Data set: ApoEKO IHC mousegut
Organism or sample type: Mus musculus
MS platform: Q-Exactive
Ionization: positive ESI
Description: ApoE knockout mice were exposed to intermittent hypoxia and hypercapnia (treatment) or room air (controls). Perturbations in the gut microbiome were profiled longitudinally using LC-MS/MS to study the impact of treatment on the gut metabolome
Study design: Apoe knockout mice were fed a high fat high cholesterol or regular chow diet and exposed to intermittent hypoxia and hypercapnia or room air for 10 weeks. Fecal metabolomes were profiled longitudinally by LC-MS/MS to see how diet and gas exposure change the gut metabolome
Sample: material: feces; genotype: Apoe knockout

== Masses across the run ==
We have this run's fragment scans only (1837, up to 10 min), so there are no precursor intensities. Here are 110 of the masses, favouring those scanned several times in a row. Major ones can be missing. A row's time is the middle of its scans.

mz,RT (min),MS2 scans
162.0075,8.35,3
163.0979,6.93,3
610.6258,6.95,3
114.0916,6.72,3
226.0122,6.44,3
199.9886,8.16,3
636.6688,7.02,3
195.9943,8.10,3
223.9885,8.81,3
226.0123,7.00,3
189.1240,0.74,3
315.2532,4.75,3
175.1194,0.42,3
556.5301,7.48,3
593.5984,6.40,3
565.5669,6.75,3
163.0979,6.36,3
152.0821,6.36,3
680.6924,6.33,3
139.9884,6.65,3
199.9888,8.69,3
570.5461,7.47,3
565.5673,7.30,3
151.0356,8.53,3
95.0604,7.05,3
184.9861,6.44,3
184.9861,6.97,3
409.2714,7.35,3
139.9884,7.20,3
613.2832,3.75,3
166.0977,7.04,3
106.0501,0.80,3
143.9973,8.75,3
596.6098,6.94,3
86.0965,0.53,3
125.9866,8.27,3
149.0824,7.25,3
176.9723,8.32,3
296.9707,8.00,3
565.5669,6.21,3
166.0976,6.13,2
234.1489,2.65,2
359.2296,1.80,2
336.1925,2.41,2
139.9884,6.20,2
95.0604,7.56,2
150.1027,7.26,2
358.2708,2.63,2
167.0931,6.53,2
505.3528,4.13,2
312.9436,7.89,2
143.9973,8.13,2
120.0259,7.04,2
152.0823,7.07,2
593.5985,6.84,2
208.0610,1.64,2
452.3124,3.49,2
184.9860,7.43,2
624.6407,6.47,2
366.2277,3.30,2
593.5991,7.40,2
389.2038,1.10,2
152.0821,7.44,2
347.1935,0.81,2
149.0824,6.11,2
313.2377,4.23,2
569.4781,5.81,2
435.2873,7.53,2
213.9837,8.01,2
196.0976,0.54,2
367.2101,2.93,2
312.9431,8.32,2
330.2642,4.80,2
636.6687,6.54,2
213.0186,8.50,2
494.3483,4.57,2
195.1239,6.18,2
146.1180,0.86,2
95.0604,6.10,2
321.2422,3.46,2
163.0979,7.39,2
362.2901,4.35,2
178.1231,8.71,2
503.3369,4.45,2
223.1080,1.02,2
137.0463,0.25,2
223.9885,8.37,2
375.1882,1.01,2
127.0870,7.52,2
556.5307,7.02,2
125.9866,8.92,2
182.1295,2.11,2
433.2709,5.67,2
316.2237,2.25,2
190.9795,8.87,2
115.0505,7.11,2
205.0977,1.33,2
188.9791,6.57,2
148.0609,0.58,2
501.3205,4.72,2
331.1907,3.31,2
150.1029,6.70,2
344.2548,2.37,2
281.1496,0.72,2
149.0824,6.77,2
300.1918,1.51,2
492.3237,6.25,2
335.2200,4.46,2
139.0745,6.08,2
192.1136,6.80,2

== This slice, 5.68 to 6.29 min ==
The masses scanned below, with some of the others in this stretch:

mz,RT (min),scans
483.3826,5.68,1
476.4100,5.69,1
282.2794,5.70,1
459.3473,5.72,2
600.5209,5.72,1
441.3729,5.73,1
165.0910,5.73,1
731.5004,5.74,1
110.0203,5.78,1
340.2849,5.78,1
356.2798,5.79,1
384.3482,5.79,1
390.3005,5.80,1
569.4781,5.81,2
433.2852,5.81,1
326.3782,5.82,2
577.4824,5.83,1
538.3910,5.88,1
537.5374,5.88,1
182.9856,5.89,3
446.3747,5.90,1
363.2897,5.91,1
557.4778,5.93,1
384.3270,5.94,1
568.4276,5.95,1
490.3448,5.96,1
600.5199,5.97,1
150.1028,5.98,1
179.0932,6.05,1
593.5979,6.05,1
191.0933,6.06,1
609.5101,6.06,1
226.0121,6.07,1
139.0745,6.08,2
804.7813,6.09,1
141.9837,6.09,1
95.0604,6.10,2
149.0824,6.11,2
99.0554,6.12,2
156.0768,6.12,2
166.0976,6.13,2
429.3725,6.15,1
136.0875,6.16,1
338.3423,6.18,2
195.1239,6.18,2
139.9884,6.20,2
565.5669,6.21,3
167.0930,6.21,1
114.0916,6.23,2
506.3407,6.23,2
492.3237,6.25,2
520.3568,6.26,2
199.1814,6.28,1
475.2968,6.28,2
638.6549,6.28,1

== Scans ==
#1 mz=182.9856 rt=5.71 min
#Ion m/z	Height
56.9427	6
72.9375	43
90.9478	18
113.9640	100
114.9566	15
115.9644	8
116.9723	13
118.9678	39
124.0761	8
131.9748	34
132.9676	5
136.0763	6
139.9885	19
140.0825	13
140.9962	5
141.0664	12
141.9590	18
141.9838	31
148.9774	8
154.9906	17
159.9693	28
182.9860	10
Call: Likely inorganic or metal-containing ion. Estimated probability 0.80.

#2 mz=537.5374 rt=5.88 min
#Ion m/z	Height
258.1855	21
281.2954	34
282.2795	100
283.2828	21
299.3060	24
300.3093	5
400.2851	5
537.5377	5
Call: Tentatively N-[2-(hexadecanoylamino)ethyl]hexadecanamide, CCCCCCCCCCCCCCCC(=O)NCCNC(=O)CCCCCCCCCCCCCCC or a related isomer (C34H68N2O2, [M+H]+). Estimated probability 0.67.
Peak formulas, by exact mass:
  m/z 281.2954 C18H37N2+
  m/z 282.2795 C18H36NO+
  m/z 299.3060 C18H39N2O+
  m/z 537.5377 C34H69N2O2+ precursor

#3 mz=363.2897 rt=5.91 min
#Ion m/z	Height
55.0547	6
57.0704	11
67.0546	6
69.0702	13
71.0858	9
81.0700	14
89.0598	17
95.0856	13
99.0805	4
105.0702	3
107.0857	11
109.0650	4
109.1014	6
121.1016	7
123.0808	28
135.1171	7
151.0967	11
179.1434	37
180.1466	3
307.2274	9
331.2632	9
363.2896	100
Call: Composition C23H39O3+; not identified further. Estimated probability 0.95.
Peak formulas, by exact mass:
  m/z 55.0547 C4H7+
  m/z 57.0704 C4H9+
  m/z 67.0546 C5H7+
  m/z 69.0702 C5H9+
  m/z 71.0858 C5H11+
  m/z 81.0700 C6H9+
  m/z 95.0856 C7H11+
  m/z 99.0805 C6H11O+
  m/z 105.0702 C8H9+
  m/z 107.0857 C8H11+
  m/z 109.0650 C7H9O+
  m/z 109.1014 C8H13+
  m/z 121.1016 C9H13+
  m/z 123.0808 C8H11O+
  m/z 135.1171 C10H15+
  m/z 179.1434 C12H19O+
  m/z 307.2274 C19H31O3+ (loss of C4H8)
  m/z 331.2632 C22H35O2+ (loss of CH4O)
  m/z 363.2896 C23H39O3+ precursor

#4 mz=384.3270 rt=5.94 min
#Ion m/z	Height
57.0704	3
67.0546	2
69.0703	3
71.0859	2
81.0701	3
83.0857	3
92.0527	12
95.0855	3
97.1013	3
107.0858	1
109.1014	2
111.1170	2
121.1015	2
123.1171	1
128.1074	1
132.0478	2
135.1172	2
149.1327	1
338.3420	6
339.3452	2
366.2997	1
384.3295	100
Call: Fragments with one fitting formula: 149.1327 C11H17+, 135.1172 C10H15+, 128.1074 C7H14NO+, 123.1171 C9H15+, 121.1015 C9H13+, 111.1170 C8H15+, 109.1014 C8H13+, 107.0858 C8H11+, 97.1013 C7H13+, 95.0855 C7H11+, 83.0857 C6H11+, 81.0701 C6H9+, 71.0859 C5H11+, 69.0703 C5H9+, 67.0546 C5H7+, 57.0704 C4H9+.

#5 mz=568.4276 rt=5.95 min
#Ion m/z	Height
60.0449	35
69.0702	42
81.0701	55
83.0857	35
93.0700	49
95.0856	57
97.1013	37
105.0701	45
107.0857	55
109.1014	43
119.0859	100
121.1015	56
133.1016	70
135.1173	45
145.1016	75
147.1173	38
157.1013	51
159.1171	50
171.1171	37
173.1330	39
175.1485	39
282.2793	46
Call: Fragments with one fitting formula: 173.1330 C13H17+, 171.1171 C13H15+, 159.1171 C12H15+, 157.1013 C12H13+, 147.1173 C11H15+, 145.1016 C11H13+, 135.1173 C10H15+, 133.1016 C10H13+, 121.1015 C9H13+, 119.0859 C9H11+, 109.1014 C8H13+, 107.0857 C8H11+, 105.0701 C8H9+, 97.1013 C7H13+, 95.0856 C7H11+, 93.0700 C7H9+, 83.0857 C6H11+, 81.0701 C6H9+, 69.0702 C5H9+, 60.0449 C2H6NO+. Ranked ion formulas (unconfirmed): C36H59NO2P+, score 0.11.

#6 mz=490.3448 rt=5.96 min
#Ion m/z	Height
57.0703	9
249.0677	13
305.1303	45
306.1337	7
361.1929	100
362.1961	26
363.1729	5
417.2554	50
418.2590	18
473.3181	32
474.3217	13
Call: Tentative composition C29H49NO3P+. A better scan would help confirm this. Estimated probability 0.77.
Peak formulas, by exact mass:
  m/z 57.0703 C4H9+
  m/z 249.0677 C13H14O3P+
  m/z 305.1303 C17H22O3P+
  m/z 361.1929 C21H30O3P+
  m/z 417.2554 C25H38O3P+ (loss of C4H11N)
  m/z 473.3181 C29H46O3P+ (loss of NH3)
Structure candidates for C29H45O3P [M+NH4]+, most likely first:
  bis(2,4-ditert-butylphenyl) methyl phosphite, COP(Oc1ccc(C(C)(C)C)cc1C(C)(C)C)Oc1ccc(C(C)(C)C)cc1C(C)(C)C (29%)
  CC(C)(C)c1ccc(OP(C)(=O)Oc2ccc(C(C)(C)C)cc2C(C)(C)C)c(C(C)(C)C)c1 (8%)
  none of these (63%)

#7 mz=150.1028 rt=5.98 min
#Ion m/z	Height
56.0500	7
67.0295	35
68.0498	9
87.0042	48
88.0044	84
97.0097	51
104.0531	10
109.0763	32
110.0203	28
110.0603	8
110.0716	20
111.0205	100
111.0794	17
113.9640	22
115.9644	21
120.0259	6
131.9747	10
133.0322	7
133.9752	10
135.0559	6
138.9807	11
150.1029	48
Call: Tentative composition C8H12N3+. The call may need more than this one scan. Some main peaks are unassigned, so the spectrum may be mixed.

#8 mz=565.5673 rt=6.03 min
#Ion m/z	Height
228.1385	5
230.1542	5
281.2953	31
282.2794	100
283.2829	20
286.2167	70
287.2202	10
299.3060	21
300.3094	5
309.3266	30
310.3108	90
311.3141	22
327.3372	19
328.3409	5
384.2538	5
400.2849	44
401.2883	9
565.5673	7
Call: Likely formula C36H72N2O2 ([M+H]+, ion C36H73N2O2+). Estimated probability 0.77.
Peak formulas, by exact mass:
  m/z 281.2953 C18H37N2+
  m/z 282.2794 C18H36NO+
  m/z 299.3060 C18H39N2O+
  m/z 309.3266 C20H41N2+
  m/z 310.3108 C20H40NO+
  m/z 327.3372 C20H43N2O+
  m/z 565.5673 C36H73N2O2+ precursor
Structure candidates for C36H72N2O2 [M+H]+, most likely first:
  N-[2-(hexadecanoylamino)ethyl]octadecanamide, CCCCCCCCCCCCCCCCCC(=O)NCCNC(=O)CCCCCCCCCCCCCCC (34%)
  N-[4-(hexadecanoylamino)butyl]hexadecanamide, CCCCCCCCCCCCCCCC(=O)NCCCCNC(=O)CCCCCCCCCCCCCCC (16%)
  none of these (50%)

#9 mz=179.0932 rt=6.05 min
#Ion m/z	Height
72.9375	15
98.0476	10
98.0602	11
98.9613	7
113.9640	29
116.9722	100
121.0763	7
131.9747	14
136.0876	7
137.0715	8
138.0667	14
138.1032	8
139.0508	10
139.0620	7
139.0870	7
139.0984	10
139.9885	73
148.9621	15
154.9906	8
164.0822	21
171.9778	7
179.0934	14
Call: Tentative composition C8H11N4O+. The call may need more than this one scan. Some main peaks are unassigned, so the spectrum may be mixed.

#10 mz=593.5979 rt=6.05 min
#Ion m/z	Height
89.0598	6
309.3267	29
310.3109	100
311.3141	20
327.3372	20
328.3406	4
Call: Likely CCCCCCCCCCCCCCCCCC(=O)NCCNC(=O)CCCCCCCCCCCCCCCCC or a close isomer (C38H76N2O2, [M+H]+). Estimated probability 0.74.
Peak formulas, by exact mass:
  m/z 309.3267 C20H41N2+
  m/z 310.3109 C20H40NO+
  m/z 327.3372 C20H43N2O+

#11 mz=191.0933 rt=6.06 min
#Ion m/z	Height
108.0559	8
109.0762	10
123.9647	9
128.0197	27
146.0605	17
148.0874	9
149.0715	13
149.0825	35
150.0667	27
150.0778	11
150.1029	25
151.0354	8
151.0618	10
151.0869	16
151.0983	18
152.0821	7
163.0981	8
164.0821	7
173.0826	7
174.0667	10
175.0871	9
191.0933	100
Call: Losses from the precursor: NH3 to 174.0667, CO to 163.0981, C2H2O to 149.0825, HNCO to 148.0874. Fragments with one fitting formula: 173.0826 C9H9N4+, 163.0981 C8H11N4+, 151.0983 C7H11N4+, 151.0618 C6H7N4O+, 150.0778 C6H8N5+, 149.0825 C7H9N4+, 148.0874 C8H10N3+, 109.0762 C6H9N2+, 108.0559 C5H6N3+.

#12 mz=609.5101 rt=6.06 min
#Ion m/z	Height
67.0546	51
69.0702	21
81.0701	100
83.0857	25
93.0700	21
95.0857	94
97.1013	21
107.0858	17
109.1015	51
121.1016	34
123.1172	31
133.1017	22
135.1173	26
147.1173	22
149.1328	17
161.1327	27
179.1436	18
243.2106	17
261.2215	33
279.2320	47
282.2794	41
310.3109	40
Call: Tentative composition C37H69O6+. Estimated probability 0.74.
Peak formulas, by exact mass:
  m/z 67.0546 C5H7+
  m/z 69.0702 C5H9+
  m/z 81.0701 C6H9+
  m/z 83.0857 C6H11+
  m/z 93.0700 C7H9+
  m/z 95.0857 C7H11+
  m/z 97.1013 C7H13+
  m/z 107.0858 C8H11+
  m/z 109.1015 C8H13+
  m/z 121.1016 C9H13+
  m/z 123.1172 C9H15+
  m/z 133.1017 C10H13+
  m/z 135.1173 C10H15+
  m/z 147.1173 C11H15+
  m/z 149.1328 C11H17+
  m/z 161.1327 C12H17+
  m/z 179.1436 C12H19O+
  m/z 243.2106 C18H27+
  m/z 261.2215 C18H29O+
  m/z 279.2320 C18H31O2+

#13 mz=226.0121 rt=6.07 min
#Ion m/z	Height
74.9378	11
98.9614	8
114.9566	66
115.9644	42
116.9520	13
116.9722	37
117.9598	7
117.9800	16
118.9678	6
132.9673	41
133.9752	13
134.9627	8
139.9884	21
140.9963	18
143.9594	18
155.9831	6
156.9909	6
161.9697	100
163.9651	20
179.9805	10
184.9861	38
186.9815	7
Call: Likely inorganic or metal-containing ion. Estimated probability 0.80.

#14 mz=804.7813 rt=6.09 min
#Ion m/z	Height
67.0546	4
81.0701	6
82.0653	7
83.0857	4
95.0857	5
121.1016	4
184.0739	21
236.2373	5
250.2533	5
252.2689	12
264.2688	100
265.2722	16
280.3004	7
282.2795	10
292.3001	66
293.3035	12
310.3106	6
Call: Likely formula C52H101NO4 ([M+H]+, ion C52H102NO4+). Estimated probability 0.76.
Peak formulas, by exact mass:
  m/z 67.0546 C5H7+
  m/z 81.0701 C6H9+
  m/z 82.0653 C5H8N+
  m/z 83.0857 C6H11+
  m/z 95.0857 C7H11+
  m/z 121.1016 C9H13+
  m/z 236.2373 C16H30N+
  m/z 250.2533 C17H32N+
  m/z 252.2689 C17H34N+
  m/z 264.2688 C18H34N+
  m/z 280.3004 C19H38N+
  m/z 282.2795 C18H36NO+
  m/z 292.3001 C20H38N+
  m/z 310.3106 C20H40NO+

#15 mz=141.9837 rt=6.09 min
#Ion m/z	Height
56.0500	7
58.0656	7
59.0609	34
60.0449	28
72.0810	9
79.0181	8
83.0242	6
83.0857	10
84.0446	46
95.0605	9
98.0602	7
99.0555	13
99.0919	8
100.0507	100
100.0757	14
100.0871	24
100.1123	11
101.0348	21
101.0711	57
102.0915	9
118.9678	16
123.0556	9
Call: Fragments with one fitting formula: 79.0181 C5H3O+.

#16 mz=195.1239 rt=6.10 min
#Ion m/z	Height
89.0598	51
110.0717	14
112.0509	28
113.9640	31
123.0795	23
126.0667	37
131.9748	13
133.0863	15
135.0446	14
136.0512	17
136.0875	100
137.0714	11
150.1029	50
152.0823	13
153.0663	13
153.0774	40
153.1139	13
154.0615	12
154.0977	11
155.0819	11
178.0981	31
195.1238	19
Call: Tentative composition C9H15N4O+. This ion alone may not settle the call. Estimated probability 0.71.
Peak formulas, by exact mass:
  m/z 110.0717 C5H8N3+ (loss of C4H7NO)
  m/z 112.0509 C4H6N3O+ (loss of C5H9N)
  m/z 123.0795 C6H9N3+•
  m/z 126.0667 C5H8N3O+ (loss of C4H7N)
  m/z 136.0512 C6H6N3O+ (loss of C3H9N)
  m/z 136.0875 C7H10N3+ (loss of C2H5NO)
  m/z 137.0714 C7H9N2O+ (loss of C2H6N2)
  m/z 150.1029 C8H12N3+ (loss of CH3NO)
  m/z 152.0823 C7H10N3O+ (loss of C2H5N)
  m/z 153.0774 C6H9N4O+ (loss of C3H6)
  m/z 153.1139 C7H13N4+ (loss of C2H2O)
  m/z 154.0977 C7H12N3O+ (loss of C2H3N)
  m/z 178.0981 C9H12N3O+ (loss of NH3)
  m/z 195.1238 C9H15N4O+ precursor

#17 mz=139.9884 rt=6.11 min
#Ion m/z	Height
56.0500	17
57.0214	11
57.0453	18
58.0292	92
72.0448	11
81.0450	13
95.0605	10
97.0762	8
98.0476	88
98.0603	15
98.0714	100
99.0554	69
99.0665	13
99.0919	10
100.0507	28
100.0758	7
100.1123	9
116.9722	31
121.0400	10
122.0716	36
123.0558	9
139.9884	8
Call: Not annotated.

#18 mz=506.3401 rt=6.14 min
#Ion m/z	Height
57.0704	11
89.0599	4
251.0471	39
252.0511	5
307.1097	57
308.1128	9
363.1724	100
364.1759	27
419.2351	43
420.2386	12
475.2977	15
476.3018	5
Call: Losses from the precursor: CH5N to 475.2977. Fragments with one fitting formula: 57.0704 C4H9+. Ranked ion formulas (unconfirmed): C29H49NO4P+, score 0.17.

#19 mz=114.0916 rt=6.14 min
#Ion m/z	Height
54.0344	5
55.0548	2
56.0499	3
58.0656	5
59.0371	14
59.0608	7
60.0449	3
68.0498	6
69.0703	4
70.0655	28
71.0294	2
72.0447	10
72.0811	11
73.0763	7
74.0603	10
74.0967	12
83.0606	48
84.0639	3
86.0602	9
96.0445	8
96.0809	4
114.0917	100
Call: Likely formula C6H11NO ([M+H]+, ion C6H12NO+). Estimated probability 0.76.
Peak formulas, by exact mass:
  m/z 54.0344 C3H4N+ (loss of C3H8O)
  m/z 55.0548 C4H7+ (loss of C2H5NO)
  m/z 56.0499 C3H6N+ (loss of C3H6O)
  m/z 58.0656 C3H8N+ (loss of C3H4O)
  m/z 60.0449 C2H6NO+ (loss of C4H6)
  m/z 68.0498 C4H6N+ (loss of C2H6O)
  m/z 69.0703 C5H9+ (loss of CH3NO)
  m/z 70.0655 C4H8N+ (loss of C2H4O)
  m/z 72.0447 C3H6NO+ (loss of C3H6)
  m/z 72.0811 C4H10N+ (loss of C2H2O)
  m/z 74.0603 C3H8NO+ (loss of C3H4)
  m/z 86.0602 C4H8NO+ (loss of C2H4)
  m/z 96.0809 C6H10N+ (loss of H2O)
  m/z 114.0917 C6H12NO+ precursor
Structure candidates for C6H11NO [M+H]+, most likely first:
  Caprolactam, OC1=NCCCCC1 (48%)
  3-iminohexan-2-one, CCCC(=N)C(C)=O (6%)
  none of these (46%)

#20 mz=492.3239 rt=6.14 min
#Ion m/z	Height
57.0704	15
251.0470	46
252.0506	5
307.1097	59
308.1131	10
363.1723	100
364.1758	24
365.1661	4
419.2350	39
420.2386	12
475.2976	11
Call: [M+NH4]+ of C28H43O4P; best candidate, uncertain: bis(2,4-ditert-butylphenyl) hydrogen phosphate, CC(C)(C)c1ccc(OP(=O)(O)Oc2ccc(C(C)(C)C)cc2C(C)(C)C)c(C(C)(C)C)c1. Estimated probability 0.64.
Peak formulas, by exact mass:
  m/z 57.0704 C4H9+
  m/z 251.0470 C12H12O4P+
  m/z 307.1097 C16H20O4P+
  m/z 363.1723 C20H28O4P+
  m/z 419.2350 C24H36O4P+ (loss of C4H11N)
  m/z 475.2976 C28H44O4P+ (loss of NH3)
Structure candidates for C28H43O4P [M+NH4]+, most likely first:
  bis(2,4-ditert-butylphenyl) hydrogen phosphate, CC(C)(C)c1ccc(OP(=O)(O)Oc2ccc(C(C)(C)C)cc2C(C)(C)C)c(C(C)(C)C)c1 (64%)
  bis(2,6-ditert-butylphenyl) hydrogen phosphate, CC(C)(C)c1cccc(C(C)(C)C)c1OP(=O)(O)Oc1c(C(C)(C)C)cccc1C(C)(C)C (4%)
  bis(3,5-ditert-butylphenyl) hydrogen phosphate, CC(C)(C)c1cc(OP(=O)(O)Oc2cc(C(C)(C)C)cc(C(C)(C)C)c2)cc(C(C)(C)C)c1 (3%)
  none of these (29%)

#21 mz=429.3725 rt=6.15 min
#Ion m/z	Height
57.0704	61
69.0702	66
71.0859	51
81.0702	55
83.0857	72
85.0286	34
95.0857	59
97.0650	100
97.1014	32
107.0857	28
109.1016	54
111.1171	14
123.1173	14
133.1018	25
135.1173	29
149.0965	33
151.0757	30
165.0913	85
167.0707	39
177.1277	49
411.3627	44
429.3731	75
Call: Tentative composition C29H49O2+. A better scan would help confirm this. Estimated probability 0.85.
Peak formulas, by exact mass:
  m/z 57.0704 C4H9+
  m/z 69.0702 C5H9+
  m/z 71.0859 C5H11+
  m/z 81.0702 C6H9+
  m/z 83.0857 C6H11+
  m/z 85.0286 C4H5O2+
  m/z 95.0857 C7H11+
  m/z 97.0650 C6H9O+
  m/z 97.1014 C7H13+
  m/z 107.0857 C8H11+
  m/z 109.1016 C8H13+
  m/z 111.1171 C8H15+
  m/z 123.1173 C9H15+
  m/z 133.1018 C10H13+
  m/z 135.1173 C10H15+
  m/z 149.0965 C10H13O+
  m/z 151.0757 C9H11O2+
  m/z 165.0913 C10H13O2+
  m/z 177.1277 C12H17O+
  m/z 411.3627 C29H47O+ (loss of H2O)
  m/z 429.3731 C29H49O2+ precursor

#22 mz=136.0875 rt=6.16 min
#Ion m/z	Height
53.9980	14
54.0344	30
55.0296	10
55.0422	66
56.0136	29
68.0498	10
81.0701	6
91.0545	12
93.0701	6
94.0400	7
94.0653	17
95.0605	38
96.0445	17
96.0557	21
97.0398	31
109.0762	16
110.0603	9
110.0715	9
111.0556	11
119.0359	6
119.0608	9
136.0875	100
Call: Tentative composition C7H10N3+. Estimated probability 0.90.
Peak formulas, by exact mass:
  m/z 54.0344 C3H4N+ (loss of C4H6N2)
  m/z 55.0296 C2H3N2+ (loss of C5H7N)
  m/z 68.0498 C4H6N+ (loss of C3H4N2)
  m/z 81.0701 C6H9+ (loss of CHN3)
  m/z 94.0400 C4H4N3+ (loss of C3H6)
  m/z 94.0653 C6H8N+ (loss of CH2N2)
  m/z 95.0605 C5H7N2+ (loss of C2H3N)
  m/z 96.0557 C4H6N3+ (loss of C3H4)
  m/z 109.0762 C6H9N2+ (loss of HCN)
  m/z 110.0715 C5H8N3+ (loss of C2H2)
  m/z 119.0608 C7H7N2+ (loss of NH3)
  m/z 136.0875 C7H10N3+ precursor

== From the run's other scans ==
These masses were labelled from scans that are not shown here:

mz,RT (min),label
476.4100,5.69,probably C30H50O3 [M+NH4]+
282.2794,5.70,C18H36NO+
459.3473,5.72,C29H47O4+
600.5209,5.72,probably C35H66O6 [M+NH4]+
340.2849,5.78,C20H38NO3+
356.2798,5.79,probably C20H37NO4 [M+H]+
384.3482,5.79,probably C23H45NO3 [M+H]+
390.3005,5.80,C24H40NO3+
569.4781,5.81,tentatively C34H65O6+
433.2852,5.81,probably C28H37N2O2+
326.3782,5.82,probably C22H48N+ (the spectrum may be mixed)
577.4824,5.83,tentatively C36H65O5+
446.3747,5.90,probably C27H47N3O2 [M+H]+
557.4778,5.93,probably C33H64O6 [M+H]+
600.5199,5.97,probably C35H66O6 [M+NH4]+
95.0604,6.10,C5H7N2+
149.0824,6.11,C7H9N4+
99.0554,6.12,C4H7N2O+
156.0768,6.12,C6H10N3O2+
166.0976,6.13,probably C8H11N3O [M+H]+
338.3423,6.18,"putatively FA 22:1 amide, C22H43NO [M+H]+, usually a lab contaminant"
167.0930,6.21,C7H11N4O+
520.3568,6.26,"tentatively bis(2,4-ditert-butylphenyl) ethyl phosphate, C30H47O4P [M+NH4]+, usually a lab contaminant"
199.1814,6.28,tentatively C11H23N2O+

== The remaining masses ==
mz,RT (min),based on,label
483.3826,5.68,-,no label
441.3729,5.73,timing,probably [M+H-H2O]+ of the molecule that gives 476.4100 (C30H50O3)
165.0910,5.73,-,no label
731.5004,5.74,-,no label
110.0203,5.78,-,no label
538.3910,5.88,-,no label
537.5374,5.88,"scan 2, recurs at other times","tentatively N-[2-(hexadecanoylamino)ethyl]hexadecanamide or an isomer, C34H68N2O2 [M+H]+, usually a lab contaminant (perhaps background, or a peak's tail)"
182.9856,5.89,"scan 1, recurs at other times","probably an inorganic or metal-containing ion (perhaps background, or a peak's tail)"
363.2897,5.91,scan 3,C23H39O3+
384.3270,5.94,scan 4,no label
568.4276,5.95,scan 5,no label
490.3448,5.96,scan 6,tentatively C29H49NO3P+
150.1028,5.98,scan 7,tentatively C8H12N3+ (the spectrum may be mixed)
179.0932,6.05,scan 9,tentatively C8H11N4O+ (the spectrum may be mixed)
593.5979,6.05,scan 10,"likely CCCCCCCCCCCCCCCCCC(=O)NCCNC(=O)CCCCCCCCCCCCCCCCC or an isomer, C38H76N2O2 [M+H]+, usually a lab contaminant"
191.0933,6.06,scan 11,no label
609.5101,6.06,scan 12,tentatively C37H69O6+
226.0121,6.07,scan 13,probably an inorganic or metal-containing ion
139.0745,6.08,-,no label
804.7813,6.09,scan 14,probably C52H101NO4 [M+H]+
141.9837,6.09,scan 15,no label
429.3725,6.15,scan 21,tentatively C29H49O2+
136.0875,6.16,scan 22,tentatively C7H10N3+
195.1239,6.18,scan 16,tentatively C9H15N4O+
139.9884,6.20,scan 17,no label
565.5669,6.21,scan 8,probably C36H72N2O2 [M+H]+
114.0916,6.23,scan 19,probably C6H11NO [M+H]+
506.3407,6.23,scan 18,no label
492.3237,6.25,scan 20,"tentatively bis(2,4-ditert-butylphenyl) hydrogen phosphate, C28H43O4P [M+NH4]+, usually a lab contaminant"
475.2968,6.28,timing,"probably [M+H]+ of the molecule that gives 492.3237 (C28H43O4P), usually a lab contaminant"
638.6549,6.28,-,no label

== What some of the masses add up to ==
- At 5.69 min, 2 masses probably come from one molecule, C30H50O3: 476.4100 [M+NH4]+ and 441.3729 [M+H-H2O]+.
- At 6.25 min, 2 masses probably come from one molecule, tentatively bis(2,4-ditert-butylphenyl) hydrogen phosphate (C28H43O4P), usually a lab contaminant: 492.3237 [M+NH4]+ and 475.2968 [M+H]+.